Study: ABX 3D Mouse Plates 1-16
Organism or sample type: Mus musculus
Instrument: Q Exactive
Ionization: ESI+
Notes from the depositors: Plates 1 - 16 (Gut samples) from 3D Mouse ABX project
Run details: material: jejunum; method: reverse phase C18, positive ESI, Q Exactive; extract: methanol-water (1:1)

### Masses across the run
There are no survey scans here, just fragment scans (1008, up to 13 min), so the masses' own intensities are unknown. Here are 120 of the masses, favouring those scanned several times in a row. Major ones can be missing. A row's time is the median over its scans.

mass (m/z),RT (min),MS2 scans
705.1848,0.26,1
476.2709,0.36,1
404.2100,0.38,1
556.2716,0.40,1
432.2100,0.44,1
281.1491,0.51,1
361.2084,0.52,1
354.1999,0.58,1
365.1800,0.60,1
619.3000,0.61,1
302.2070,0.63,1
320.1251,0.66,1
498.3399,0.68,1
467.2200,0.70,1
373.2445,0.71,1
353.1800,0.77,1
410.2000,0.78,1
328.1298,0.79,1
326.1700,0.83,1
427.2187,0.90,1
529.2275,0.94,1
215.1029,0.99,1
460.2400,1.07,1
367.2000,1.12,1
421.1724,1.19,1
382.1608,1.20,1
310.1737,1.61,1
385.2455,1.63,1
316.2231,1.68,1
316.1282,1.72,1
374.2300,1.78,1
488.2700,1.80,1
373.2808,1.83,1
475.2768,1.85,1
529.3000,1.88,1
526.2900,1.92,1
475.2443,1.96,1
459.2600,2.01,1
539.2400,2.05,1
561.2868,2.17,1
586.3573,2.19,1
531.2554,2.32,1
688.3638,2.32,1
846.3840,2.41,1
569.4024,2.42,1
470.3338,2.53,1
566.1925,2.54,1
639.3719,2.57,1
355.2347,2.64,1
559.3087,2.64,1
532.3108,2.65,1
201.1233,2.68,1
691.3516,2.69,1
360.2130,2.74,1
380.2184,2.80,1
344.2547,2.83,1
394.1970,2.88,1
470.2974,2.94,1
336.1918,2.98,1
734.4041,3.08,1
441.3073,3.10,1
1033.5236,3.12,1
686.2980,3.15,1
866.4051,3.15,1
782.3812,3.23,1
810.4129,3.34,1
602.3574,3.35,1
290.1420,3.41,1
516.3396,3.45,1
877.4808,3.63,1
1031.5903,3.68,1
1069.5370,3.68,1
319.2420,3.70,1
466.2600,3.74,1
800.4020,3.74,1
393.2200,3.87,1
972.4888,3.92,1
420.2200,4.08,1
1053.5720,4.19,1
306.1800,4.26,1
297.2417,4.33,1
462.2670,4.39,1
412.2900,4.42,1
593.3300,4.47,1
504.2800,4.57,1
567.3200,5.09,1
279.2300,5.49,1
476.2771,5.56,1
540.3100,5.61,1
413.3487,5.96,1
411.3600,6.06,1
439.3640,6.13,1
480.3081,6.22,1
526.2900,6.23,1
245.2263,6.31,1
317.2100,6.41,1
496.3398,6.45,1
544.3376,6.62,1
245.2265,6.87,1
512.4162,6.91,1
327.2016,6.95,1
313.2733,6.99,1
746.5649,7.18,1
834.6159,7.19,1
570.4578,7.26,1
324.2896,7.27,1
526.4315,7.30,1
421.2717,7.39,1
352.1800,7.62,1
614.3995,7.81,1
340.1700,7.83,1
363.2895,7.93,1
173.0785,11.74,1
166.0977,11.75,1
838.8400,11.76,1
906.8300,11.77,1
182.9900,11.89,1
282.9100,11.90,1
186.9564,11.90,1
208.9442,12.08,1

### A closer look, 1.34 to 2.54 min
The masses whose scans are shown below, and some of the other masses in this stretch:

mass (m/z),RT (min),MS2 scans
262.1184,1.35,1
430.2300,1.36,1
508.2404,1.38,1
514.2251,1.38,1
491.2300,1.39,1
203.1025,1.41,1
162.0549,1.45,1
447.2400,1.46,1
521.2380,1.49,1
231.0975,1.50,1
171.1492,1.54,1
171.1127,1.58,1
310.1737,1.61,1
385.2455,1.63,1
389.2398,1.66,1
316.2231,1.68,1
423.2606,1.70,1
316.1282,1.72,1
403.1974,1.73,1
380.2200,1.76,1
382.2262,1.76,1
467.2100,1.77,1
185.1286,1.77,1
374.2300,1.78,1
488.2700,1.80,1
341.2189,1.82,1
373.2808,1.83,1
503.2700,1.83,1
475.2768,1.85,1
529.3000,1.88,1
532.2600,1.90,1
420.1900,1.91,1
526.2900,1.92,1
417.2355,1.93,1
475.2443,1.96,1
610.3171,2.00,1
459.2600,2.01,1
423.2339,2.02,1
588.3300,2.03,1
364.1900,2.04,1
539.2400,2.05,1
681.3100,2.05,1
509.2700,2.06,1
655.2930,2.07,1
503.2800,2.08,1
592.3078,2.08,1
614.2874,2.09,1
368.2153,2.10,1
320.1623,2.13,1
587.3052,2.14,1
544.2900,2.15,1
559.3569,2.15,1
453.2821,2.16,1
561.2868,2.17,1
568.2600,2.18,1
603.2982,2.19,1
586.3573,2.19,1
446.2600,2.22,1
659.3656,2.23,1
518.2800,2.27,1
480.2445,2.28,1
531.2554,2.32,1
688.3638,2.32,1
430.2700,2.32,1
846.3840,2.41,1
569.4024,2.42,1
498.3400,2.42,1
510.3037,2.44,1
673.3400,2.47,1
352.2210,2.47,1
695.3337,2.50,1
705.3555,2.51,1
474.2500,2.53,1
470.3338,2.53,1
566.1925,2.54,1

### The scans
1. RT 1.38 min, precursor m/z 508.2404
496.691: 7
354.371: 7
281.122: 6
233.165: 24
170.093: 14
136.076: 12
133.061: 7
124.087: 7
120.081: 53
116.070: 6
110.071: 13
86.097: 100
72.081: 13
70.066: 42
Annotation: Likely formula C23H33N5O8 ([M+H]+, ion C23H34N5O8+). Confidence 0.95. Class: Polypeptides.
Chance of each structure for C23H33N5O8 [M+H]+: 11% CC(C)CC(N)C(=O)NC(Cc1ccccc1)C(=O)NC(CC(=O)O)C(=O)NC(CC(N)=O)C(=O)O (in silico) | 89% other
Peaks: 281.122: C11H21O8+ | 233.165: C14H21N2O+ | 170.093: C7H12N3O2+ | 136.076: C8H10NO+ | 133.061: C4H9N2O3+ | 124.087: C6H10N3+ | 120.081: C8H10N+ | 116.070: C5H10NO2+ | 110.071: C5H8N3+ | 86.097: C5H12N+ | 72.081: C4H10N+ | 70.066: C4H8N+

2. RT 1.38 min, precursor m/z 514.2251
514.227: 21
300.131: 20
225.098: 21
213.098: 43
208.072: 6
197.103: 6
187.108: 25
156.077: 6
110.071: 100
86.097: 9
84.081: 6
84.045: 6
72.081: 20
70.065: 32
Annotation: Likely formula C20H31N7O9 ([M+H]+, ion C20H32N7O9+). Confidence 0.96. Class: Polypeptides.
Chance of each structure for C20H31N7O9 [M+H]+: 21% CC(C)C(NC(=O)C(N)CC(=O)O)C(=O)NC(CO)C(=O)NC(Cc1cnc[nH]1)C(=O)NCC(=O)O (in silico) | 79% other
Peaks: 514.227: C20H32N7O9+ (precursor) | 300.131: C11H18N5O5+ | 225.098: C9H13N4O3+ | 213.098: C8H13N4O3+ | 208.072: C9H10N3O3+ | 197.103: C8H13N4O2+ | 187.108: C8H15N2O3+ | 156.077: C6H10N3O2+ | 110.071: C5H8N3+ | 86.097: C5H12N+ | 84.081: C5H10N+ | 84.045: C4H6NO+ | 72.081: C4H10N+ | 70.065: C4H8N+

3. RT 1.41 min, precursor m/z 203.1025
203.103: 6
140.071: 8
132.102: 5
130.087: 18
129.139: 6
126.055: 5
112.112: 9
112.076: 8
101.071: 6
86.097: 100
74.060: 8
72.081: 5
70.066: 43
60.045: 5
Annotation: The ion is C8H15N2O4+. Confidence 0.99. Class: Carboxylic acids and derivatives.
Peaks: 203.103: C8H15N2O4+ (precursor) | 140.071: C7H10NO2+ (CH5NO2 lost) | 132.102: C6H14NO2+ (C2HNO2 lost) | 130.087: C6H12NO2+ (C2H3NO2 lost) | 126.055: C6H8NO2+ (C2H7NO2 lost) | 112.112: C7H14N+ (CHNO4 lost) | 112.076: C6H10NO+ (C2H5NO3 lost) | 101.071: C4H9N2O+ | 86.097: C5H12N+ | 74.060: C3H8NO+ | 72.081: C4H10N+ | 70.066: C4H8N+ | 60.045: C2H6NO+

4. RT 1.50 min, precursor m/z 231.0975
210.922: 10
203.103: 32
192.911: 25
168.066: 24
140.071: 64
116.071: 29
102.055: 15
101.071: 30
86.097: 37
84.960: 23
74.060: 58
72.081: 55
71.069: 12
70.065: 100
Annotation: The ion is C9H15N2O5+. Confidence 0.99.
Peaks: 203.103: C8H15N2O4+ (CO lost) | 168.066: C8H10NO3+ (CH5NO2 lost) | 140.071: C7H10NO2+ (C2H5NO3 lost) | 116.071: C5H10NO2+ | 102.055: C4H8NO2+ | 101.071: C4H9N2O+ | 86.097: C5H12N+ | 74.060: C3H8NO+ | 72.081: C4H10N+ | 70.065: C4H8N+

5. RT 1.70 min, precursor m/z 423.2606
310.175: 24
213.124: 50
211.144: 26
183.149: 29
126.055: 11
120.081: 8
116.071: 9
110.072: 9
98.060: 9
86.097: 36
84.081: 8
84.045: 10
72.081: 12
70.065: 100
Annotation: Likely formula C21H34N4O5 ([M+H]+, ion C21H35N4O5+). Confidence 0.99. Class: Polypeptides.
Chance of each structure for C21H34N4O5 [M+H]+: 12% CC(C)CC(N)C(=O)N1CCCC1C(=O)N1CCCC1C(=O)N1CCCC1C(=O)O (in silico) | 9% CCC(C)C(N)C(=O)N1CCCC1C(=O)N1CCCC1C(=O)N1CCCC1C(=O)O (in silico) | 79% other
Peaks: 310.175: C15H24N3O4+ | 213.124: C10H17N2O3+ | 211.144: C11H19N2O2+ | 183.149: C10H19N2O+ | 126.055: C6H8NO2+ | 120.081: C8H10N+ | 116.071: C5H10NO2+ | 110.072: C5H8N3+ | 98.060: C5H8NO+ | 86.097: C5H12N+ | 84.081: C5H10N+ | 84.045: C4H6NO+ | 72.081: C4H10N+ | 70.065: C4H8N+

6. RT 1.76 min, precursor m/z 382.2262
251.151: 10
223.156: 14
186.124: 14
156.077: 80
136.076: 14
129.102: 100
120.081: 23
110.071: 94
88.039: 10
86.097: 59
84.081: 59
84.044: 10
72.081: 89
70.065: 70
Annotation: Small ions: 156.077 C6H10N3O2+, 136.076 C8H10NO+, 120.081 C8H10N+, 110.071 C5H8N3+, 88.039 C3H6NO2+, 86.097 C5H12N+, 84.081 C5H10N+, 84.044 C4H6NO+, 72.081 C4H10N+, 70.065 C4H8N+. Commonly read as 120.081 (phenylalanine immonium), 110.071 (histidine immonium), 86.097 (leucine or isoleucine immonium), though other structures fit.

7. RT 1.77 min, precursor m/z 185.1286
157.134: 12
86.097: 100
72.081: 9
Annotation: The ion is C9H17N2O2+. Confidence 1.00. Class: Carboxylic acids and derivatives.
Peaks: 157.134: C8H17N2O+ (CO lost) | 86.097: C5H12N+ (C4H5NO2 lost) | 72.081: C4H10N+

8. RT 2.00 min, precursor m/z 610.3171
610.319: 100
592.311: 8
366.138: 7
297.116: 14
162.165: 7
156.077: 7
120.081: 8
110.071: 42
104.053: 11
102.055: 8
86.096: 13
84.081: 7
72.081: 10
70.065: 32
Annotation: Small ions: 156.077 C6H10N3O2+, 120.081 C8H10N+, 110.071 C5H8N3+, 102.055 C4H8NO2+, 86.096 C5H12N+, 84.081 C5H10N+, 72.081 C4H10N+, 70.065 C4H8N+. Commonly read as 120.081 (phenylalanine immonium), 110.071 (histidine immonium), 86.096 (leucine or isoleucine immonium), though other structures fit.

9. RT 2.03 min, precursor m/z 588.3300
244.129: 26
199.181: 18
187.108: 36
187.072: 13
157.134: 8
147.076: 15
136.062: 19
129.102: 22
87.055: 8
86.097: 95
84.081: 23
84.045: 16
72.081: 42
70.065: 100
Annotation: Small ions: 157.134 C8H17N2O+, 147.076 C5H11N2O3+, 136.062 C5H6N5+, 87.055 C3H7N2O+, 86.097 C5H12N+, 84.081 C5H10N+, 84.045 C4H6NO+, 72.081 C4H10N+, 70.065 C4H8N+. Commonly read as 136.062 (protonated adenine), 86.097 (leucine or isoleucine immonium), 84.081 (lysine or pipecolate immonium), though other structures fit.

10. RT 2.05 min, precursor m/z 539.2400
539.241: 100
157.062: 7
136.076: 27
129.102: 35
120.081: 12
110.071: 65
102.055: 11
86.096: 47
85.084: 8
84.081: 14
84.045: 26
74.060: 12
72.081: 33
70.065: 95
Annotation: Small ions: 136.076 C8H10NO+, 120.081 C8H10N+, 110.071 C5H8N3+, 102.055 C4H8NO2+, 86.096 C5H12N+, 84.081 C5H10N+, 84.045 C4H6NO+, 74.060 C3H8NO+, 72.081 C4H10N+, 70.065 C4H8N+. Commonly read as 136.076 (tyrosine immonium), 110.071 (histidine immonium), 86.096 (leucine or isoleucine immonium), though other structures fit. Formula candidates: C30H31N6O4+ 0.10.

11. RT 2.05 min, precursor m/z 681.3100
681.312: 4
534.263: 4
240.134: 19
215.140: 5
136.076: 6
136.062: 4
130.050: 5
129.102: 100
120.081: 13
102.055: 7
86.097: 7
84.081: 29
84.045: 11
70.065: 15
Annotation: Likely formula C30H44N6O12 ([M+H]+, ion C30H45N6O12+). This scan alone may not settle the call. Confidence 0.81.
Peaks: 681.312: C30H45N6O12+ (precursor) | 240.134: C11H18N3O3+ | 215.140: C10H19N2O3+ | 136.076: C8H10NO+ | 130.050: C5H8NO3+ | 120.081: C8H10N+ | 102.055: C4H8NO2+ | 86.097: C5H12N+ | 84.081: C5H10N+ | 84.045: C4H6NO+ | 70.065: C4H8N+

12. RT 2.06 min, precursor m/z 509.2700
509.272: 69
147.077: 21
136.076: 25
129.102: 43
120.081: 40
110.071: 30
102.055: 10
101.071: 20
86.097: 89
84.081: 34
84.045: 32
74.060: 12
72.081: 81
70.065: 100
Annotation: Likely formula C21H38N6O7 ([M+Na]+, ion C21H38N6NaO7+). This ion alone may not settle the call. Confidence 0.79.
Peaks: 509.272: C21H38N6NaO7+ (precursor) | 147.077: C5H11N2O3+ | 136.076: C8H10NO+ | 120.081: C8H10N+ | 110.071: C5H8N3+ | 102.055: C4H8NO2+ | 101.071: C4H9N2O+ | 86.097: C5H12N+ | 84.081: C5H10N+ | 84.045: C4H6NO+ | 74.060: C3H8NO+ | 72.081: C4H10N+ | 70.065: C4H8N+

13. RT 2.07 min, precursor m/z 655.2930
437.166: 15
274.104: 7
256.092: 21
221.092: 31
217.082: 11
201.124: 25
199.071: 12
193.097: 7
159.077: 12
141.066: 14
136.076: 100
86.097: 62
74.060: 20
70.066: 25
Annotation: Likely formula C28H42N6O12 ([M+H]+, ion C28H43N6O12+). Confidence 0.89. Class: Polypeptides.
Peaks: 274.104: C10H16N3O6+ | 256.092: C10H14N3O5+ | 221.092: C11H13N2O3+ | 217.082: C8H13N2O5+ | 201.124: C9H17N2O3+ | 199.071: C8H11N2O4+ | 193.097: C10H13N2O2+ | 159.077: C6H11N2O3+ | 141.066: C6H9N2O2+ | 136.076: C8H10NO+ | 86.097: C5H12N+ | 74.060: C3H8NO+ | 70.066: C4H8N+

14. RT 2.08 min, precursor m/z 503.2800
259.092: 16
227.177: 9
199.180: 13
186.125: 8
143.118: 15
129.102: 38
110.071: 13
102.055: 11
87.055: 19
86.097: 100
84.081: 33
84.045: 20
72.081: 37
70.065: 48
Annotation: Small ions: 143.118 C7H15N2O+, 110.071 C5H8N3+, 102.055 C4H8NO2+, 87.055 C3H7N2O+, 86.097 C5H12N+, 84.081 C5H10N+, 84.045 C4H6NO+, 72.081 C4H10N+, 70.065 C4H8N+. Commonly read as 86.097 (leucine or isoleucine immonium), 84.081 (lysine or pipecolate immonium), 84.045 (glutamate or glutamine fragment), though other structures fit.

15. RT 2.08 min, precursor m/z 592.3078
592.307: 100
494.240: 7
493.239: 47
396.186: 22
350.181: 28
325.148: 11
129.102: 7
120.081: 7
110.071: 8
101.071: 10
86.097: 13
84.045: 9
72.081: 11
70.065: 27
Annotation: Tentative composition C25H43N7NaO8+. Confidence 0.59.
Peaks: 592.307: C25H43N7NaO8+ (precursor) | 493.239: C20H34N6NaO7+ (C5H9NO lost) | 396.186: C15H27N5NaO6+ | 120.081: C8H10N+ | 110.071: C5H8N3+ | 101.071: C4H9N2O+ | 86.097: C5H12N+ | 84.045: C4H6NO+ | 72.081: C4H10N+ | 70.065: C4H8N+

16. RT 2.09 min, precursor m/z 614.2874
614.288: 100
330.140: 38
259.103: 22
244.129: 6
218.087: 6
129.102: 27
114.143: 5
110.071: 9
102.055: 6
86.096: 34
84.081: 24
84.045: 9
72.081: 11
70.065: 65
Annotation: Small ions: 110.071 C5H8N3+, 102.055 C4H8NO2+, 86.096 C5H12N+, 84.081 C5H10N+, 84.045 C4H6NO+, 72.081 C4H10N+, 70.065 C4H8N+. Commonly read as 86.096 (leucine or isoleucine immonium), 84.081 (lysine or pipecolate immonium), 70.065 (proline immonium), though other structures fit. Formula candidates: C23H44N5O14+ 0.31.

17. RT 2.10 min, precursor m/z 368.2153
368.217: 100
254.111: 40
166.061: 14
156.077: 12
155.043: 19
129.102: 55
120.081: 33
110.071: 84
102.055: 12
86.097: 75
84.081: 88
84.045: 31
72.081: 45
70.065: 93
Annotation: Tentative composition C16H31N3NaO5+. This ion alone may not settle the call. Confidence 0.70.
Peaks: 368.217: C16H31N3NaO5+ (precursor) | 254.111: C9H17N3NaO4+ | 166.061: C7H8N3O2+ | 156.077: C6H10N3O2+ | 155.043: C4H8N2NaO3+ | 120.081: C8H10N+ | 110.071: C5H8N3+ | 102.055: C4H8NO2+ | 86.097: C5H12N+ | 84.081: C5H10N+ | 84.045: C4H6NO+ | 72.081: C4H10N+ | 70.065: C4H8N+

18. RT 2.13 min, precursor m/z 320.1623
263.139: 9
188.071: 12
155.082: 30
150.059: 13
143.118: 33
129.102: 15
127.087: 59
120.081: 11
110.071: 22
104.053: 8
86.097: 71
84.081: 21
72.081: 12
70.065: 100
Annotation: Tentative composition C13H26N3O4S+. Confidence 0.69.
Peaks: 155.082: C7H11N2O2+ | 150.059: C5H12NO2S+ | 143.118: C7H15N2O+ | 127.087: C6H11N2O+ | 120.081: C8H10N+ | 110.071: C5H8N3+ | 104.053: C4H10NS+ | 86.097: C5H12N+ | 84.081: C5H10N+ | 72.081: C4H10N+ | 70.065: C4H8N+

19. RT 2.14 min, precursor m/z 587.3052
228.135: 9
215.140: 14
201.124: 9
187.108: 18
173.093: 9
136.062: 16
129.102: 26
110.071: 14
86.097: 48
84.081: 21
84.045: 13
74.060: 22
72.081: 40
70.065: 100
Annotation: Likely formula C25H42N6O10 ([M+H]+, ion C25H43N6O10+). Confidence 0.75. Class: Polypeptides. This scan alone may not settle the call.
Peaks: 228.135: C10H18N3O3+ | 215.140: C10H19N2O3+ | 201.124: C9H17N2O3+ | 187.108: C8H15N2O3+ | 173.093: C7H13N2O3+ | 136.062: C5H6N5+ | 110.071: C5H8N3+ | 86.097: C5H12N+ | 84.081: C5H10N+ | 84.045: C4H6NO+ | 74.060: C3H8NO+ | 72.081: C4H10N+ | 70.065: C4H8N+

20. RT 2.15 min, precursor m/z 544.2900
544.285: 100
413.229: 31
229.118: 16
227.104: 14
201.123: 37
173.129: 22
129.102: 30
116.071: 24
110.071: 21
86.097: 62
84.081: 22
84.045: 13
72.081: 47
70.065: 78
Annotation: Small ions: 173.129 C8H17N2O2+, 116.071 C5H10NO2+, 110.071 C5H8N3+, 86.097 C5H12N+, 84.081 C5H10N+, 84.045 C4H6NO+, 72.081 C4H10N+, 70.065 C4H8N+. Commonly read as 110.071 (histidine immonium), 86.097 (leucine or isoleucine immonium), 84.081 (lysine or pipecolate immonium), though other structures fit.

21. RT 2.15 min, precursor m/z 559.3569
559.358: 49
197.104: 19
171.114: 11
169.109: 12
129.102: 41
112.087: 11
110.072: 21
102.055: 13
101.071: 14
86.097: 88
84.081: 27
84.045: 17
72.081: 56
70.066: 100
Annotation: Small ions: 112.087 C5H10N3+, 110.072 C5H8N3+, 102.055 C4H8NO2+, 101.071 C4H9N2O+, 86.097 C5H12N+, 84.081 C5H10N+, 84.045 C4H6NO+, 72.081 C4H10N+, 70.066 C4H8N+. Commonly read as 110.072 (histidine immonium), 86.097 (leucine or isoleucine immonium), 84.081 (lysine or pipecolate immonium), though other structures fit.

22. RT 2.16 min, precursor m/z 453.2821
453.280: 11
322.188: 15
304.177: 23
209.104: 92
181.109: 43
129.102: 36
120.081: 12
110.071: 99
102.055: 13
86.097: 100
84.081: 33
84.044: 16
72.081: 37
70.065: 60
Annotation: Likely formula C21H36N6O5 ([M+H]+, ion C21H37N6O5+). Confidence 0.90. Class: Polypeptides.
Peaks: 453.280: C21H37N6O5+ (precursor) | 322.188: C15H24N5O3+ | 304.177: C15H22N5O2+ | 209.104: C9H13N4O2+ | 181.109: C8H13N4O+ | 120.081: C8H10N+ | 110.071: C5H8N3+ | 102.055: C4H8NO2+ | 86.097: C5H12N+ | 84.081: C5H10N+ | 84.044: C4H6NO+ | 72.081: C4H10N+ | 70.065: C4H8N+

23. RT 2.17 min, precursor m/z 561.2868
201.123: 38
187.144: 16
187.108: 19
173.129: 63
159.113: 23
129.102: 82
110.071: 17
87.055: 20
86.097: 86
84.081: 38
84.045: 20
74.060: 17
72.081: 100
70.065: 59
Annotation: Small ions: 173.129 C8H17N2O2+, 159.113 C7H15N2O2+, 110.071 C5H8N3+, 87.055 C3H7N2O+, 86.097 C5H12N+, 84.081 C5H10N+, 84.045 C4H6NO+, 74.060 C3H8NO+, 72.081 C4H10N+, 70.065 C4H8N+. Commonly read as 110.071 (histidine immonium), 86.097 (leucine or isoleucine immonium), 84.081 (lysine or pipecolate immonium), though other structures fit.

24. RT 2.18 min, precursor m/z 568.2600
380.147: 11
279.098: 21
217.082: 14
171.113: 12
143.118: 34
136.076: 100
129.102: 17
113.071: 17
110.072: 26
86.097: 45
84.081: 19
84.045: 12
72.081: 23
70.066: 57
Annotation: Likely formula C25H37N5O10 ([M+H]+, ion C25H38N5O10+). This scan alone may not settle the call. Confidence 0.83.
Peaks: 380.147: C19H24O8+• | 279.098: C13H15N2O5+ | 217.082: C8H13N2O5+ | 171.113: C8H15N2O2+ | 143.118: C7H15N2O+ | 136.076: C8H10NO+ | 113.071: C5H9N2O+ | 110.072: C5H8N3+ | 86.097: C5H12N+ | 84.081: C5H10N+ | 84.045: C4H6NO+ | 72.081: C4H10N+ | 70.066: C4H8N+

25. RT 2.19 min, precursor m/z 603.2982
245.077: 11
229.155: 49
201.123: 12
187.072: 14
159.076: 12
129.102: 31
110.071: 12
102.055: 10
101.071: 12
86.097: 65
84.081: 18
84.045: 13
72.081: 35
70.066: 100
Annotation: Small ions: 159.076 C6H11N2O3+, 110.071 C5H8N3+, 102.055 C4H8NO2+, 101.071 C4H9N2O+, 86.097 C5H12N+, 84.081 C5H10N+, 84.045 C4H6NO+, 72.081 C4H10N+, 70.066 C4H8N+. Commonly read as 86.097 (leucine or isoleucine immonium), 84.081 (lysine or pipecolate immonium), 70.066 (proline immonium), though other structures fit. Formula candidates: C25H43N6O11+ 0.20.

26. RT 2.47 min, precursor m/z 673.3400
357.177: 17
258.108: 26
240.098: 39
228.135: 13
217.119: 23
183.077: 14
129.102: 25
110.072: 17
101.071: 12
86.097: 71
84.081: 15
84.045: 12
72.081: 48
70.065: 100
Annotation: Tentative composition C29H49N6O12+. Confidence 0.69.
Peaks: 258.108: C10H16N3O5+ | 240.098: C10H14N3O4+ | 228.135: C10H18N3O3+ | 217.119: C9H17N2O4+ | 183.077: C8H11N2O3+ | 110.072: C5H8N3+ | 101.071: C4H9N2O+ | 86.097: C5H12N+ | 84.081: C5H10N+ | 84.045: C4H6NO+ | 72.081: C4H10N+ | 70.065: C4H8N+

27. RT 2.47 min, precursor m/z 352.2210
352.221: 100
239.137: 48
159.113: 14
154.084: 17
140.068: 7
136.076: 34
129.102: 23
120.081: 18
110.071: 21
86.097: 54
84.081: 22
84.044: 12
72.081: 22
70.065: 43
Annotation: Likely formula C16H31N3O4 ([M+Na]+, ion C16H31N3NaO4+). Confidence 0.74.
Chance of each structure for C16H31N3O4 [M+Na]+: 10% Val-Val-Ile, CCC(C)C(NC(=O)C(NC(=O)C(N)C(C)C)C(C)C)C(=O)O | 3% Val-Val-Leu, CC(C)CC(NC(=O)C(NC(=O)C(N)C(C)C)C(C)C)C(=O)O | 87% other
Peaks: 352.221: C16H31N3NaO4+ (precursor) | 239.137: C10H20N2NaO3+ | 159.113: C7H15N2O2+ | 154.084: C6H13NNaO2+ | 140.068: C5H11NNaO2+ | 136.076: C8H10NO+ | 120.081: C8H10N+ | 110.071: C5H8N3+ | 86.097: C5H12N+ | 84.081: C5H10N+ | 84.044: C4H6NO+ | 72.081: C4H10N+ | 70.065: C4H8N+

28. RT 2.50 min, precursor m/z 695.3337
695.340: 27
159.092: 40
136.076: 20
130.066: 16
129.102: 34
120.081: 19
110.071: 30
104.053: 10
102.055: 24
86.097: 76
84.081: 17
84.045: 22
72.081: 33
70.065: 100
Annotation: Tentative composition C28H48N8NaO11+. This ion alone may not settle the call. Confidence 0.63.
Peaks: 695.340: C28H48N8NaO11+ (precursor) | 159.092: C10H11N2+ | 136.076: C8H10NO+ | 130.066: C9H8N+ | 120.081: C8H10N+ | 110.071: C5H8N3+ | 102.055: C4H8NO2+ | 86.097: C5H12N+ | 84.081: C5H10N+ | 84.045: C4H6NO+ | 72.081: C4H10N+ | 70.065: C4H8N+

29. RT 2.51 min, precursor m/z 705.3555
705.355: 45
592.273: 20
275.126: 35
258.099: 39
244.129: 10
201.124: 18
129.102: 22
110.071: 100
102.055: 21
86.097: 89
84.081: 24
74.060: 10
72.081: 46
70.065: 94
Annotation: Tentative composition C32H49N8O10+. Confidence 0.54. Class: Polypeptides.
Peaks: 705.355: C32H49N8O10+ (precursor) | 592.273: C26H38N7O9+ | 275.126: C12H15N6O2+ | 258.099: C12H12N5O2+ | 244.129: C10H18N3O4+ | 201.124: C9H17N2O3+ | 110.071: C5H8N3+ | 102.055: C4H8NO2+ | 86.097: C5H12N+ | 84.081: C5H10N+ | 74.060: C3H8NO+ | 72.081: C4H10N+ | 70.065: C4H8N+

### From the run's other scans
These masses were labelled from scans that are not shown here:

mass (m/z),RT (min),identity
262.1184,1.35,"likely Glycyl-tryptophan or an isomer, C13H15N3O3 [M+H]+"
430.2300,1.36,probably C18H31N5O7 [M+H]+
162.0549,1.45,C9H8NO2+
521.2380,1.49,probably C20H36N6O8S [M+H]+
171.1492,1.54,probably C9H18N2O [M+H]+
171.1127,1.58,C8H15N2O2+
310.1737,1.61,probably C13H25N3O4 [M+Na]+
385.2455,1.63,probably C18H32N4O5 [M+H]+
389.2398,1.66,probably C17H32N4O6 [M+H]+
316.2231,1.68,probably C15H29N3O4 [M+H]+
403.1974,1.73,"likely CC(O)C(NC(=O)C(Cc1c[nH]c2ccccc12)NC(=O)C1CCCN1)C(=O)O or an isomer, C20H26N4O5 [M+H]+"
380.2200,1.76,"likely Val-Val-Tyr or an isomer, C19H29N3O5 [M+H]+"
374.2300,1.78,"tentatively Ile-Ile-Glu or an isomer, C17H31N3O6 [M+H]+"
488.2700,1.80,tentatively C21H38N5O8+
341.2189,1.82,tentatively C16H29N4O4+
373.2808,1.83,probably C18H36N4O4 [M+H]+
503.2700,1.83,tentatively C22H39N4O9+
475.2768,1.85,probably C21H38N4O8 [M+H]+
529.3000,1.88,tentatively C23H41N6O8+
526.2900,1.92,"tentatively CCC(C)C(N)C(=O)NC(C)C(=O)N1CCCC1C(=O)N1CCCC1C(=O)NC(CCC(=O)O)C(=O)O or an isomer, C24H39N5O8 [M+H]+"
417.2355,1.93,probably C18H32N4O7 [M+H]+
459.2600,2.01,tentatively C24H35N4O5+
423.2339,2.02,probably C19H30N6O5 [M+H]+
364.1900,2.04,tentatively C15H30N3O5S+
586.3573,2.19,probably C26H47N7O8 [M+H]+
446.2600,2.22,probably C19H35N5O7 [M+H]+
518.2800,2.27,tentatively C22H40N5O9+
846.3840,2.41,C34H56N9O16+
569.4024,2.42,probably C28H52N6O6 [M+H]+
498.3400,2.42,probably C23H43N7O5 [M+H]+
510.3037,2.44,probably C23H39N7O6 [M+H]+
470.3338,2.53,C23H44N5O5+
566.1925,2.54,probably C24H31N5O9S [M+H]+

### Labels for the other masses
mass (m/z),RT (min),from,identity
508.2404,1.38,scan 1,probably C23H33N5O8 [M+H]+
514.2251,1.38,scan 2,probably C20H31N7O9 [M+H]+
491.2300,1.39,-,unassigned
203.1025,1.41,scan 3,C8H15N2O4+
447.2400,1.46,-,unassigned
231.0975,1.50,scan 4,C9H15N2O5+
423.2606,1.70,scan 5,probably C21H34N4O5 [M+H]+
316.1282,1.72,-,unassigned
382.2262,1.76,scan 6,unassigned
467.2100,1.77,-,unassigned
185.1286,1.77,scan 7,C9H17N2O2+
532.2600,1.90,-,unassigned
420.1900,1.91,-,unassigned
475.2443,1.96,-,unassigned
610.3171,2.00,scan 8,unassigned
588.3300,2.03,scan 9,unassigned
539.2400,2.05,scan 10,unassigned
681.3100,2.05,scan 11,probably C30H44N6O12 [M+H]+
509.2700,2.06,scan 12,probably C21H38N6O7 [M+Na]+
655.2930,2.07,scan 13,probably C28H42N6O12 [M+H]+
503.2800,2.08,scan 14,unassigned
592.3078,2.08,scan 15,tentatively C25H43N7NaO8+
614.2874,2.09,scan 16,unassigned
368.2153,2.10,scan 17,tentatively C16H31N3NaO5+
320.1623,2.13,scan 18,tentatively C13H26N3O4S+
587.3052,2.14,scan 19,probably C25H42N6O10 [M+H]+
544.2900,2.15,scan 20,unassigned
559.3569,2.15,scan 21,unassigned
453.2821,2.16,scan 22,probably C21H36N6O5 [M+H]+
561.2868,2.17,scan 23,unassigned
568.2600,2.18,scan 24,probably C25H37N5O10 [M+H]+
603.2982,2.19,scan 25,unassigned
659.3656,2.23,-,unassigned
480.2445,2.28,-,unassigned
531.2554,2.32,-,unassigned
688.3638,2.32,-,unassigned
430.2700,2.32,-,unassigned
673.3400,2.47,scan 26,tentatively C29H49N6O12+
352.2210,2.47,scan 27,probably C16H31N3O4 [M+Na]+
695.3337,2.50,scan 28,tentatively C28H48N8NaO11+
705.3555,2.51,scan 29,tentatively C32H49N8O10+
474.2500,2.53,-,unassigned